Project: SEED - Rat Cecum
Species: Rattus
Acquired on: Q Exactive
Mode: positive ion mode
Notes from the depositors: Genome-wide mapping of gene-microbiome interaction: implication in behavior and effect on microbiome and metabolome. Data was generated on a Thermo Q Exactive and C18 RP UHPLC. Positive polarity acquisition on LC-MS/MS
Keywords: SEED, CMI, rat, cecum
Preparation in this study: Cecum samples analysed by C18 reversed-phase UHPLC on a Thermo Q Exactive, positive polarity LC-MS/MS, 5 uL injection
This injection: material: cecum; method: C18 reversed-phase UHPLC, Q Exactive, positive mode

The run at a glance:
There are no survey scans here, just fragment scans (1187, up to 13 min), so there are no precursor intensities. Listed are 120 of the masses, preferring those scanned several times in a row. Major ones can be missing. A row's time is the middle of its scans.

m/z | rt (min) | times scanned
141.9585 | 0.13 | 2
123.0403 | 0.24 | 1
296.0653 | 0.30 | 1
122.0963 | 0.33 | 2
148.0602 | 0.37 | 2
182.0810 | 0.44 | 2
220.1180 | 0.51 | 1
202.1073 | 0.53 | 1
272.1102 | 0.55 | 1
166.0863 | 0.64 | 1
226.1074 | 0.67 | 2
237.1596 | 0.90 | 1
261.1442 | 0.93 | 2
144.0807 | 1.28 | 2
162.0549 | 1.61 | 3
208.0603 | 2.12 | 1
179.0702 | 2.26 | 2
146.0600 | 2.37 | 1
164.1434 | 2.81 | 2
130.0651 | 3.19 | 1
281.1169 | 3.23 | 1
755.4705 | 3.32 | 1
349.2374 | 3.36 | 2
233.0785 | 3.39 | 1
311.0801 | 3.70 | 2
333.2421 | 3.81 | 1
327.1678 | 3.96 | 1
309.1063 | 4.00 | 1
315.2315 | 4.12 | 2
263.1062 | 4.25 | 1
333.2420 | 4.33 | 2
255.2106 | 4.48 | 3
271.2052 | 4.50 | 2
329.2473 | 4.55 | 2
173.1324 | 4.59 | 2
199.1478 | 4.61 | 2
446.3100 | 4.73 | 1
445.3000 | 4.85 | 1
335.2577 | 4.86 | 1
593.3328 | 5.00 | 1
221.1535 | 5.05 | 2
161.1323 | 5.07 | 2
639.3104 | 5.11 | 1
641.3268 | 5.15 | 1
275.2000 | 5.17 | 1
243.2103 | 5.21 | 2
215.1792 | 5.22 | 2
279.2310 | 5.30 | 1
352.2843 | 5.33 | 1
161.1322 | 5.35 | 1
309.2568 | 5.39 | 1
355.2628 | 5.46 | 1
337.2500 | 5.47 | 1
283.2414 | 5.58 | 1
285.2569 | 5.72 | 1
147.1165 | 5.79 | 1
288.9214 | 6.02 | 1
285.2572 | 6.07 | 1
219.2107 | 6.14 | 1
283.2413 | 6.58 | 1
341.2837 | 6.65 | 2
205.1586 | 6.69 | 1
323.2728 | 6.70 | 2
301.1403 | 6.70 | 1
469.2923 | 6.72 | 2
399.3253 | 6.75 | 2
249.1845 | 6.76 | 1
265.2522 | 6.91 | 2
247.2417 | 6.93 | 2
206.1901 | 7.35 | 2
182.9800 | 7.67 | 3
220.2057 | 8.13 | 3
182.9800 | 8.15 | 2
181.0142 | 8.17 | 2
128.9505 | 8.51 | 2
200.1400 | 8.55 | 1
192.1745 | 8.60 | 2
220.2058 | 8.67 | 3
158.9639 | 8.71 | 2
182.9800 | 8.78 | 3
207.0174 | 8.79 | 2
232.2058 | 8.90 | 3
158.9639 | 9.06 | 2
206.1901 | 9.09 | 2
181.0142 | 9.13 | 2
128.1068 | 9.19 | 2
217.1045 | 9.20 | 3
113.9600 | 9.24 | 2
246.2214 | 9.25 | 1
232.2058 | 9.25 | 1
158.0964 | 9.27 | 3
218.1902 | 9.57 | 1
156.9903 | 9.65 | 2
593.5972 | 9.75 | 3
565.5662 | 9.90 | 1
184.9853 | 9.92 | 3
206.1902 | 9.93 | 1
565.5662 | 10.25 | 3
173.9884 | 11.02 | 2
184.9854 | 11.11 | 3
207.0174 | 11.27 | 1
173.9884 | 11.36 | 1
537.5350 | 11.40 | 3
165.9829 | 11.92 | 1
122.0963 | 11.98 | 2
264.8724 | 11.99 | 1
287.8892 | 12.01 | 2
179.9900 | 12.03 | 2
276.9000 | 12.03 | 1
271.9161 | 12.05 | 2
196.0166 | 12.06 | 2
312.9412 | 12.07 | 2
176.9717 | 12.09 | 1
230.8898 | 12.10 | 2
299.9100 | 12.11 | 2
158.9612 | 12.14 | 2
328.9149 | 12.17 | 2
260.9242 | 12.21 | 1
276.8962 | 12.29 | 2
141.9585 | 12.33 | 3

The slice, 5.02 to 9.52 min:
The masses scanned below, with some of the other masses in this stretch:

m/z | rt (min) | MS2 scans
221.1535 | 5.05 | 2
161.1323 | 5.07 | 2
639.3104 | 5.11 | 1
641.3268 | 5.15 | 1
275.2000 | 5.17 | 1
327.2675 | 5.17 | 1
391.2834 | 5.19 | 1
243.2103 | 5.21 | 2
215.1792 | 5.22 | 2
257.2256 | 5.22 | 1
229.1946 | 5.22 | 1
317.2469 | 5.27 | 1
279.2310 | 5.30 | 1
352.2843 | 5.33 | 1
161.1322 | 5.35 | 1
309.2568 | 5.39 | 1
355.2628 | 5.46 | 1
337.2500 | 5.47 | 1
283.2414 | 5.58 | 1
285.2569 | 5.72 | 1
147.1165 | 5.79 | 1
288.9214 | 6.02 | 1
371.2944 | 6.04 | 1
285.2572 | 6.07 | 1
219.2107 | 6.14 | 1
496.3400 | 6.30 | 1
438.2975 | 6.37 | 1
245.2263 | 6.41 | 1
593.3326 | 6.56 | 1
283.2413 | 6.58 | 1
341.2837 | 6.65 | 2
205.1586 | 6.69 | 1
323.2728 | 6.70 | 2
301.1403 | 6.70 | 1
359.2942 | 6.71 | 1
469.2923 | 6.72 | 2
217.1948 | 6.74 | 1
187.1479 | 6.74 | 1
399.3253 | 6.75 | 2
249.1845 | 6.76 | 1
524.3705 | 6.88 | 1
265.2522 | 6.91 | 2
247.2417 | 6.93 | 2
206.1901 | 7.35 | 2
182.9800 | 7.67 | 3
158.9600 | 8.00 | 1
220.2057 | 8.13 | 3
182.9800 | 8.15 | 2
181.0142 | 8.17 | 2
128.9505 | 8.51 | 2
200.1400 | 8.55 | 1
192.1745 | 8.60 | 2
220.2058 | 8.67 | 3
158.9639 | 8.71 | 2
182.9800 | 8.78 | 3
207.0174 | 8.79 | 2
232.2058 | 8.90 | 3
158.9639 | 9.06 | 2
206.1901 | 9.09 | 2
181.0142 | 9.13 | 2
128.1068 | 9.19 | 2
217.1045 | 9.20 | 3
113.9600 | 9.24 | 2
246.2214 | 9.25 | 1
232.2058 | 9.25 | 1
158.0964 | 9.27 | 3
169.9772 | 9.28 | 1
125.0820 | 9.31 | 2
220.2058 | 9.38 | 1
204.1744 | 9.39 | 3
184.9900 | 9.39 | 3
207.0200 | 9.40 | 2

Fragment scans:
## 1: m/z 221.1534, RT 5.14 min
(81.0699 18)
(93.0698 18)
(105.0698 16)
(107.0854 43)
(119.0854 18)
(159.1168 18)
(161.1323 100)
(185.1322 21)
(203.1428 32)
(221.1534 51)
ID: Composition C14H21O2+; not identified further.
Peak assignments:
  81.0699: C6H9+
  93.0698: C7H9+
  105.0698: C8H9+
  107.0854: C8H11+
  119.0854: C9H11+
  159.1168: C12H15+ (C2H6O2 lost)
  161.1323: C12H17+ (C2H4O2 lost)
  185.1322: C14H17+ (2 H2O lost)
  203.1428: C14H19O+ (H2O lost)
  221.1534: C14H21O2+ (precursor)

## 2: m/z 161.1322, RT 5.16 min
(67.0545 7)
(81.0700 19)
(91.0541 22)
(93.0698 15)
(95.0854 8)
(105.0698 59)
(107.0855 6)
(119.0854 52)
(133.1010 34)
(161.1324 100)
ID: Composition C12H17+; not identified further.
Peak assignments:
  67.0545: C5H7+ (C7H10 lost)
  81.0700: C6H9+ (C6H8 lost)
  91.0541: C7H7+ (C5H10 lost)
  93.0698: C7H9+ (C5H8 lost)
  95.0854: C7H11+ (C5H6 lost)
  105.0698: C8H9+ (C4H8 lost)
  107.0855: C8H11+ (C4H6 lost)
  119.0854: C9H11+ (C3H6 lost)
  133.1010: C10H13+ (C2H4 lost)
  161.1324: C12H17+ (precursor)

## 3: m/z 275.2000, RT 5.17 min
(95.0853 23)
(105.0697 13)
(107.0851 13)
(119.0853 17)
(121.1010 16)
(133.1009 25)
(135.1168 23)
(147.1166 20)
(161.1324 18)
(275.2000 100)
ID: Composition C18H27O2+; not identified further.
Peak assignments:
  95.0853: C7H11+
  105.0697: C8H9+
  107.0851: C8H11+
  119.0853: C9H11+
  121.1010: C9H13+
  133.1009: C10H13+
  135.1168: C10H15+
  147.1166: C11H15+
  161.1324: C12H17+
  275.2000: C18H27O2+ (precursor)

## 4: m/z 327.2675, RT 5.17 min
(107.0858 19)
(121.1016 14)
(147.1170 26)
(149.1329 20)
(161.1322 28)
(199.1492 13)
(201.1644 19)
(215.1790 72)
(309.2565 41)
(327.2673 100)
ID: Composition C23H35O+; not identified further. Likely class: Steroids and steroid derivatives.
Peak assignments:
  107.0858: C8H11+
  121.1016: C9H13+
  147.1170: C11H15+
  149.1329: C11H17+
  161.1322: C12H17+
  201.1644: C15H21+
  215.1790: C16H23+
  309.2565: C23H33+ (H2O lost)
  327.2673: C23H35O+ (precursor)

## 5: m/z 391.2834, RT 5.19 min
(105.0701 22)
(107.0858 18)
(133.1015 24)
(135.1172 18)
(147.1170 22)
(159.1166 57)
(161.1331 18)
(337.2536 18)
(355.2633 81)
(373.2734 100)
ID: Composition C24H39O4+; not identified further. Likely class: Steroids and steroid derivatives.
Peak assignments:
  105.0701: C8H9+
  107.0858: C8H11+
  133.1015: C10H13+
  135.1172: C10H15+
  147.1170: C11H15+
  159.1166: C12H15+
  161.1331: C12H17+
  337.2536: C24H33O+ (3 H2O lost)
  355.2633: C24H35O2+ (2 H2O lost)
  373.2734: C24H37O3+ (H2O lost)

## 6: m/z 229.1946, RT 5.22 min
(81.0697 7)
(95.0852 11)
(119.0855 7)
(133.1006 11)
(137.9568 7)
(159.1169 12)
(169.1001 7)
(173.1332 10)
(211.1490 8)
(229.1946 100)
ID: Composition C17H25+; not identified further.
Peak assignments:
  81.0697: C6H9+
  95.0852: C7H11+
  119.0855: C9H11+
  133.1006: C10H13+ (C7H12 lost)
  159.1169: C12H15+ (C5H10 lost)
  173.1332: C13H17+ (C4H8 lost)
  229.1946: C17H25+ (precursor)

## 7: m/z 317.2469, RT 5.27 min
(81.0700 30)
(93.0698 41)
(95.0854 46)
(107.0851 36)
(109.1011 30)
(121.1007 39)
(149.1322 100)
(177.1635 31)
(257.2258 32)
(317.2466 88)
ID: Composition C21H33O2+; not identified further.
Peak assignments:
  81.0700: C6H9+
  93.0698: C7H9+
  95.0854: C7H11+
  107.0851: C8H11+
  109.1011: C8H13+
  121.1007: C9H13+
  149.1322: C11H17+
  177.1635: C13H21+
  257.2258: C19H29+ (C2H4O2 lost)
  317.2466: C21H33O2+ (precursor)

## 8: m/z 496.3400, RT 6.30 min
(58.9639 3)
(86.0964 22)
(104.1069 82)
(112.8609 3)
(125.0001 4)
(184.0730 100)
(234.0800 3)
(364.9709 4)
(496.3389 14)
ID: lysophosphatidylcholine; LPC 16:0; C24H50NO7P; [M+H]+.
Peak assignments:
  86.0964: C5H12N+
  104.1069: C5H14NO+
  184.0730: C5H15NO4P+
  496.3389: C24H51NO7P+ (precursor)

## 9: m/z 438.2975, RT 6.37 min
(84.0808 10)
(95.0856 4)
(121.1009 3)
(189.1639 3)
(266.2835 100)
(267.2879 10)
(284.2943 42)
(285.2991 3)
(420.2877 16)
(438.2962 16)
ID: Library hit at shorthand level: LPE O-16:1 | C21H44NO6P | [M+H]+. Belongs to ether lysophosphatidylethanolamine.
Peak assignments:
  84.0808: C5H10N+
  95.0856: C7H11+
  266.2835: C18H36N+
  284.2943: C18H38NO+
  420.2877: C21H43NO5P+ (H2O lost)
  438.2962: C21H45NO6P+ (precursor)

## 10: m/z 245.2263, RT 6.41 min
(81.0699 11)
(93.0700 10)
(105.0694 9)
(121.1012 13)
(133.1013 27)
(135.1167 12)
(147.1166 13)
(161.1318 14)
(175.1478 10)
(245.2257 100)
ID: Composition C18H29+; not identified further.
Peak assignments:
  81.0699: C6H9+
  93.0700: C7H9+
  105.0694: C8H9+
  121.1012: C9H13+
  133.1013: C10H13+
  135.1167: C10H15+
  147.1166: C11H15+ (C7H14 lost)
  161.1318: C12H17+ (C6H12 lost)
  175.1478: C13H19+ (C5H10 lost)
  245.2257: C18H29+ (precursor)

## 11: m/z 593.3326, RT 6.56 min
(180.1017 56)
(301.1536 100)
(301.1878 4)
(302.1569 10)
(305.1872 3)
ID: Composition C33H45N4O6+; not identified further.
Peak assignments:
  180.1017: C10H14NO2+
  301.1536: C17H21N2O3+

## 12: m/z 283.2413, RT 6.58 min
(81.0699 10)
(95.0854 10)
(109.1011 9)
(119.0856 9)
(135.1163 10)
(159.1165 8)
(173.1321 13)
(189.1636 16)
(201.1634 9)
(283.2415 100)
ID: Composition C21H31+; not identified further.
Chance of each structure for C21H34O2 [M+H-2H2O]+:
  C=CC1CCC2C3C(O)CC4CC(O)CCC4(C)C3CCC12C (0.16)
  C=CC1CCC2C3CCC4CC(O)CCC4(C)C3CC(O)C12C (0.09)
  not listed (0.75)
Peak assignments:
  81.0699: C6H9+
  95.0854: C7H11+
  109.1011: C8H13+
  119.0856: C9H11+
  135.1163: C10H15+
  159.1165: C12H15+
  173.1321: C13H17+
  189.1636: C14H21+ (C7H10 lost)
  201.1634: C15H21+ (C6H10 lost)
  283.2415: C21H31+ (precursor)

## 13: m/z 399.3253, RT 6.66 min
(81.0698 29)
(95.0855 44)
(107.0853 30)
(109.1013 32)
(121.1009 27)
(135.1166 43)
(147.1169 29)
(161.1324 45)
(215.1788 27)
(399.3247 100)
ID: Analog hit: ChenoDeoxyCholic acid | CC(CCC(=O)O)C1CCC2C3C(O)CC4CC(O)CCC4(C)C3CCC12C | [M+H-2H2O]+ | delta +42.0470 | +C3H6. Ion formula C27H43O2+. Treat the relationship as a lead only.
Peak assignments:
  81.0698: C6H9+
  95.0855: C7H11+
  107.0853: C8H11+
  109.1013: C8H13+
  121.1009: C9H13+
  135.1166: C10H15+
  147.1169: C11H15+
  161.1324: C12H17+
  215.1788: C16H23+
  399.3247: C27H43O2+ (precursor)

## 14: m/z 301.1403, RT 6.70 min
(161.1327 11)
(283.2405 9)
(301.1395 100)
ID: Composition C16H22NaO4+; not identified further. This ion alone may not settle the call.
Peak assignments:
  161.1327: C12H17+
  301.1395: C16H22NaO4+ (precursor)

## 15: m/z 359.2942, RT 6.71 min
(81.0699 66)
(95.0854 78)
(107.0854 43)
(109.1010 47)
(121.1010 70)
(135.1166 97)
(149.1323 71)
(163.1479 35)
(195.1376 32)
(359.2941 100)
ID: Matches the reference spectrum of Lithocholic acid. Formula C24H40O3, ion [M+H-H2O]+, structure CC(CCC(=O)O)C1CCC2C3CCC4CC(O)CCC4(C)C3CCC12C. Belongs to Steroids and steroid derivatives.
Peak assignments:
  81.0699: C6H9+
  95.0854: C7H11+
  107.0854: C8H11+
  109.1010: C8H13+
  121.1010: C9H13+
  135.1166: C10H15+
  149.1323: C11H17+
  163.1479: C12H19+
  195.1376: C12H19O2+
  359.2941: C24H39O2+ (precursor)

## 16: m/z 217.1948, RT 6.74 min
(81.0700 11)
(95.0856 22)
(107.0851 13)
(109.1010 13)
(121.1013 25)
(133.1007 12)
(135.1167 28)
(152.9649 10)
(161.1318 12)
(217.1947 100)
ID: Composition C16H25+; not identified further.
Peak assignments:
  81.0700: C6H9+
  95.0856: C7H11+
  107.0851: C8H11+
  109.1010: C8H13+
  121.1013: C9H13+ (C7H12 lost)
  133.1007: C10H13+ (C6H12 lost)
  135.1167: C10H15+ (C6H10 lost)
  161.1318: C12H17+ (C4H8 lost)
  217.1947: C16H25+ (precursor)

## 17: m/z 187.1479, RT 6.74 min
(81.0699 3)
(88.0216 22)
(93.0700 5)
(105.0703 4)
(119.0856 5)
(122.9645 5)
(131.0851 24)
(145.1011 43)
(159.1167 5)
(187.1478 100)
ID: Composition C14H19+; not identified further.
Peak assignments:
  81.0699: C6H9+
  93.0700: C7H9+ (C7H10 lost)
  105.0703: C8H9+ (C6H10 lost)
  119.0856: C9H11+ (C5H8 lost)
  131.0851: C10H11+ (C4H8 lost)
  145.1011: C11H13+ (C3H6 lost)
  159.1167: C12H15+ (C2H4 lost)
  187.1478: C14H19+ (precursor)

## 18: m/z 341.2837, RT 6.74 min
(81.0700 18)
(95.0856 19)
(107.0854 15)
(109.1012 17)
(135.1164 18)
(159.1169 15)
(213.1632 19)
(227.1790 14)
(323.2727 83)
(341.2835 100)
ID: Composition C24H37O+; not identified further. Likely class: Steroids and steroid derivatives.
Chance of each structure:
  CC(CCC=O)C1CCC2C3CCC4CC(O)CCC4(C)C3=CCC12C as [M+H-H2O]+ (0.04)
  CC(=O)CCCC1CCC2C3CC=C4CC(O)CCC4(C)C3CCC12C as [M+H-H2O]+ (0.03)
  Lithocholic acid, CC(CCC(=O)O)C1CCC2C3CCC4CC(O)CCC4(C)C3CCC12C as [M+H-2H2O]+ (0.03)
  not listed (0.90)
Peak assignments:
  81.0700: C6H9+
  95.0856: C7H11+
  107.0854: C8H11+
  109.1012: C8H13+
  135.1164: C10H15+
  159.1169: C12H15+
  213.1632: C16H21+
  227.1790: C17H23+
  323.2727: C24H35+ (H2O lost)
  341.2835: C24H37O+ (precursor)

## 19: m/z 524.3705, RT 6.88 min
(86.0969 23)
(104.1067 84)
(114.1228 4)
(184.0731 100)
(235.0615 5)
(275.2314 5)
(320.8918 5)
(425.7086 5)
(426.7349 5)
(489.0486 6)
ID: Fragments are those of a lysophosphatidylcholine. Mass fits LPC 18:0, C26H54NO7P, as [M+H]+.
Peak assignments:
  86.0969: C5H12N+
  104.1067: C5H14NO+
  184.0731: C5H15NO4P+

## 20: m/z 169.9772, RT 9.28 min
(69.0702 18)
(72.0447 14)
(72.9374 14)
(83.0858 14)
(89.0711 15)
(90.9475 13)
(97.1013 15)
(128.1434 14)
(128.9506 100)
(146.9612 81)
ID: Likely inorganic or metal-containing ion.

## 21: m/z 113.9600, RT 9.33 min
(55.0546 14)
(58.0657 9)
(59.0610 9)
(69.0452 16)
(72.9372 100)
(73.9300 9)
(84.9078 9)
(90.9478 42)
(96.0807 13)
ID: Likely inorganic or metal-containing ion.

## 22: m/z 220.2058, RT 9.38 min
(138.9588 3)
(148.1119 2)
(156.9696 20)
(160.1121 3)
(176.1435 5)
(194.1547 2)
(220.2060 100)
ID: Composition C15H26N+; not identified further. A better scan would help confirm this.

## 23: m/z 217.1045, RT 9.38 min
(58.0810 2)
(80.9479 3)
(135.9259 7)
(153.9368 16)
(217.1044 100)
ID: Likely inorganic or metal-containing ion. A better scan would help confirm this.

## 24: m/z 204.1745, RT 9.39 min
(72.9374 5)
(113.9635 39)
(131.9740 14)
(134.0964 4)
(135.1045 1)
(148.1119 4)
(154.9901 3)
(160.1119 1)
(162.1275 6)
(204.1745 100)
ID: Tentative composition C14H22N+. A better scan would help confirm this.

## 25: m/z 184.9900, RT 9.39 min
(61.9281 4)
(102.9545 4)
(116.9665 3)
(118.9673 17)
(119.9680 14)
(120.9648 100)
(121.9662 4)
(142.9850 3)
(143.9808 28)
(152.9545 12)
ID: Likely inorganic or metal-containing ion.

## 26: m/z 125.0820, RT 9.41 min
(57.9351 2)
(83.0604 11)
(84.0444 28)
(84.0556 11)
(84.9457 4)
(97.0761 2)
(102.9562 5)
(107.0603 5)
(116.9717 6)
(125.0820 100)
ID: Tentative composition C5H9N4+.

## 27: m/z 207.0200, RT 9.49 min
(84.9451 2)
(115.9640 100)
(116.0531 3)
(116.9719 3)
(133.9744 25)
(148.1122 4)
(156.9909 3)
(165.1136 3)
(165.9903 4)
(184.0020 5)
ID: Likely inorganic or metal-containing ion. A better scan would help confirm this.

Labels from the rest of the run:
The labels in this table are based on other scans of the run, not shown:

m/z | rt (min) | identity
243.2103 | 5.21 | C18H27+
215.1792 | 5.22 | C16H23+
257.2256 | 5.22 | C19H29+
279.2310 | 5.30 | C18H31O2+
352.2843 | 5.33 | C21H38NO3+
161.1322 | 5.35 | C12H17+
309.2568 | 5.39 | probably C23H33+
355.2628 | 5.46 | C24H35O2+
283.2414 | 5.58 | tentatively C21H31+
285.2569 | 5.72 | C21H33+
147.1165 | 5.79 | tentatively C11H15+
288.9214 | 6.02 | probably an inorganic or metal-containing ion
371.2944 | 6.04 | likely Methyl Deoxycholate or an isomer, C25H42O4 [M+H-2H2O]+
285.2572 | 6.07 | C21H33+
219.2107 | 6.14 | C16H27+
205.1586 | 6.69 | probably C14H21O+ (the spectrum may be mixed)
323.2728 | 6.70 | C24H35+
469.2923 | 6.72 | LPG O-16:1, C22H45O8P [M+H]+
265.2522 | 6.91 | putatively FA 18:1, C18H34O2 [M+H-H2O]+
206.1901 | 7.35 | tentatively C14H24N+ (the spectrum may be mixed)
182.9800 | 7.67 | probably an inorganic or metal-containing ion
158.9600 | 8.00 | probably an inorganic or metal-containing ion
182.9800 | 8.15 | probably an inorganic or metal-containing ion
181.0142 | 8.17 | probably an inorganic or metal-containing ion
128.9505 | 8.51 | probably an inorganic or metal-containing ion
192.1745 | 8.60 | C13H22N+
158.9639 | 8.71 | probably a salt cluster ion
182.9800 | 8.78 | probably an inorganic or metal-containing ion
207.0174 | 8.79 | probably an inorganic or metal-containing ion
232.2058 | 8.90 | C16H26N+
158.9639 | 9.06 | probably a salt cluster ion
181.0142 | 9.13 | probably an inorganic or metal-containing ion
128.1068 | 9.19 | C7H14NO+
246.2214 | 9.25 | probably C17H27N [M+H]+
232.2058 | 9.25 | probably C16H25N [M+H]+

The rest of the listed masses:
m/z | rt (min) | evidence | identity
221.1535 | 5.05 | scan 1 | C14H21O2+
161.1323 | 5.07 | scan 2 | C12H17+
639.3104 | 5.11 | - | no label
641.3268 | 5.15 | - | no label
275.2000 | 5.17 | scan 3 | C18H27O2+
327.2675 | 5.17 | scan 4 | C23H35O+
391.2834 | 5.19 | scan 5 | C24H39O4+
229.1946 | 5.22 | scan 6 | C17H25+
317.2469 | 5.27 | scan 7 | C21H33O2+
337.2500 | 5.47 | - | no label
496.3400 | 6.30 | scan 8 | LPC 16:0, C24H50NO7P [M+H]+
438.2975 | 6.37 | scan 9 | putatively LPE O-16:1, C21H44NO6P [M+H]+
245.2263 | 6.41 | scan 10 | C18H29+
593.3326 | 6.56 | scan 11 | C33H45N4O6+
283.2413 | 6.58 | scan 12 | C21H31+
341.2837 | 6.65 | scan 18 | C24H37O+
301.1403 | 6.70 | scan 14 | probably C16H22NaO4+
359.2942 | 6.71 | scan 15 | putatively Lithocholic acid, C24H40O3 [M+H-H2O]+
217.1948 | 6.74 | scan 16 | C16H25+
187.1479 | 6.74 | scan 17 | C14H19+
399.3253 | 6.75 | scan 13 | C27H43O2+
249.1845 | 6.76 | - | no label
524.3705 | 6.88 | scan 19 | LPC 18:0, C26H54NO7P [M+H]+
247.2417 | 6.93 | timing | probably [M+H-2H2O]+ of the molecule that gives 265.2522 (putatively FA 18:1)
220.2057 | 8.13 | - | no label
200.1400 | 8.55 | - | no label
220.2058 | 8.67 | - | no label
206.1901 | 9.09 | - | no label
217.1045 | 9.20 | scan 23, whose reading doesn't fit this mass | no label
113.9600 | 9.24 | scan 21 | probably an inorganic or metal-containing ion
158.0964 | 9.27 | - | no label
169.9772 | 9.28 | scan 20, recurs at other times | probably an inorganic or metal-containing ion (perhaps background, or a peak's tail)
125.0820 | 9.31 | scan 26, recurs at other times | tentatively C5H9N4+ (perhaps background, or a peak's tail)
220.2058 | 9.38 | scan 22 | probably C15H26N+
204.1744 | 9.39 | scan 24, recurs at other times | tentatively C14H22N+ (perhaps background, or a peak's tail)
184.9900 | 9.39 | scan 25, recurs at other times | probably an inorganic or metal-containing ion (perhaps background, or a peak's tail)
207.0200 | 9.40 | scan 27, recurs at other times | probably an inorganic or metal-containing ion (perhaps background, or a peak's tail)

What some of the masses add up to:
- At 6.91 min, 2 masses probably come from one molecule, putatively FA 18:1 (C18H34O2): 265.2522 [M+H-H2O]+ and 247.2417 [M+H-2H2O]+.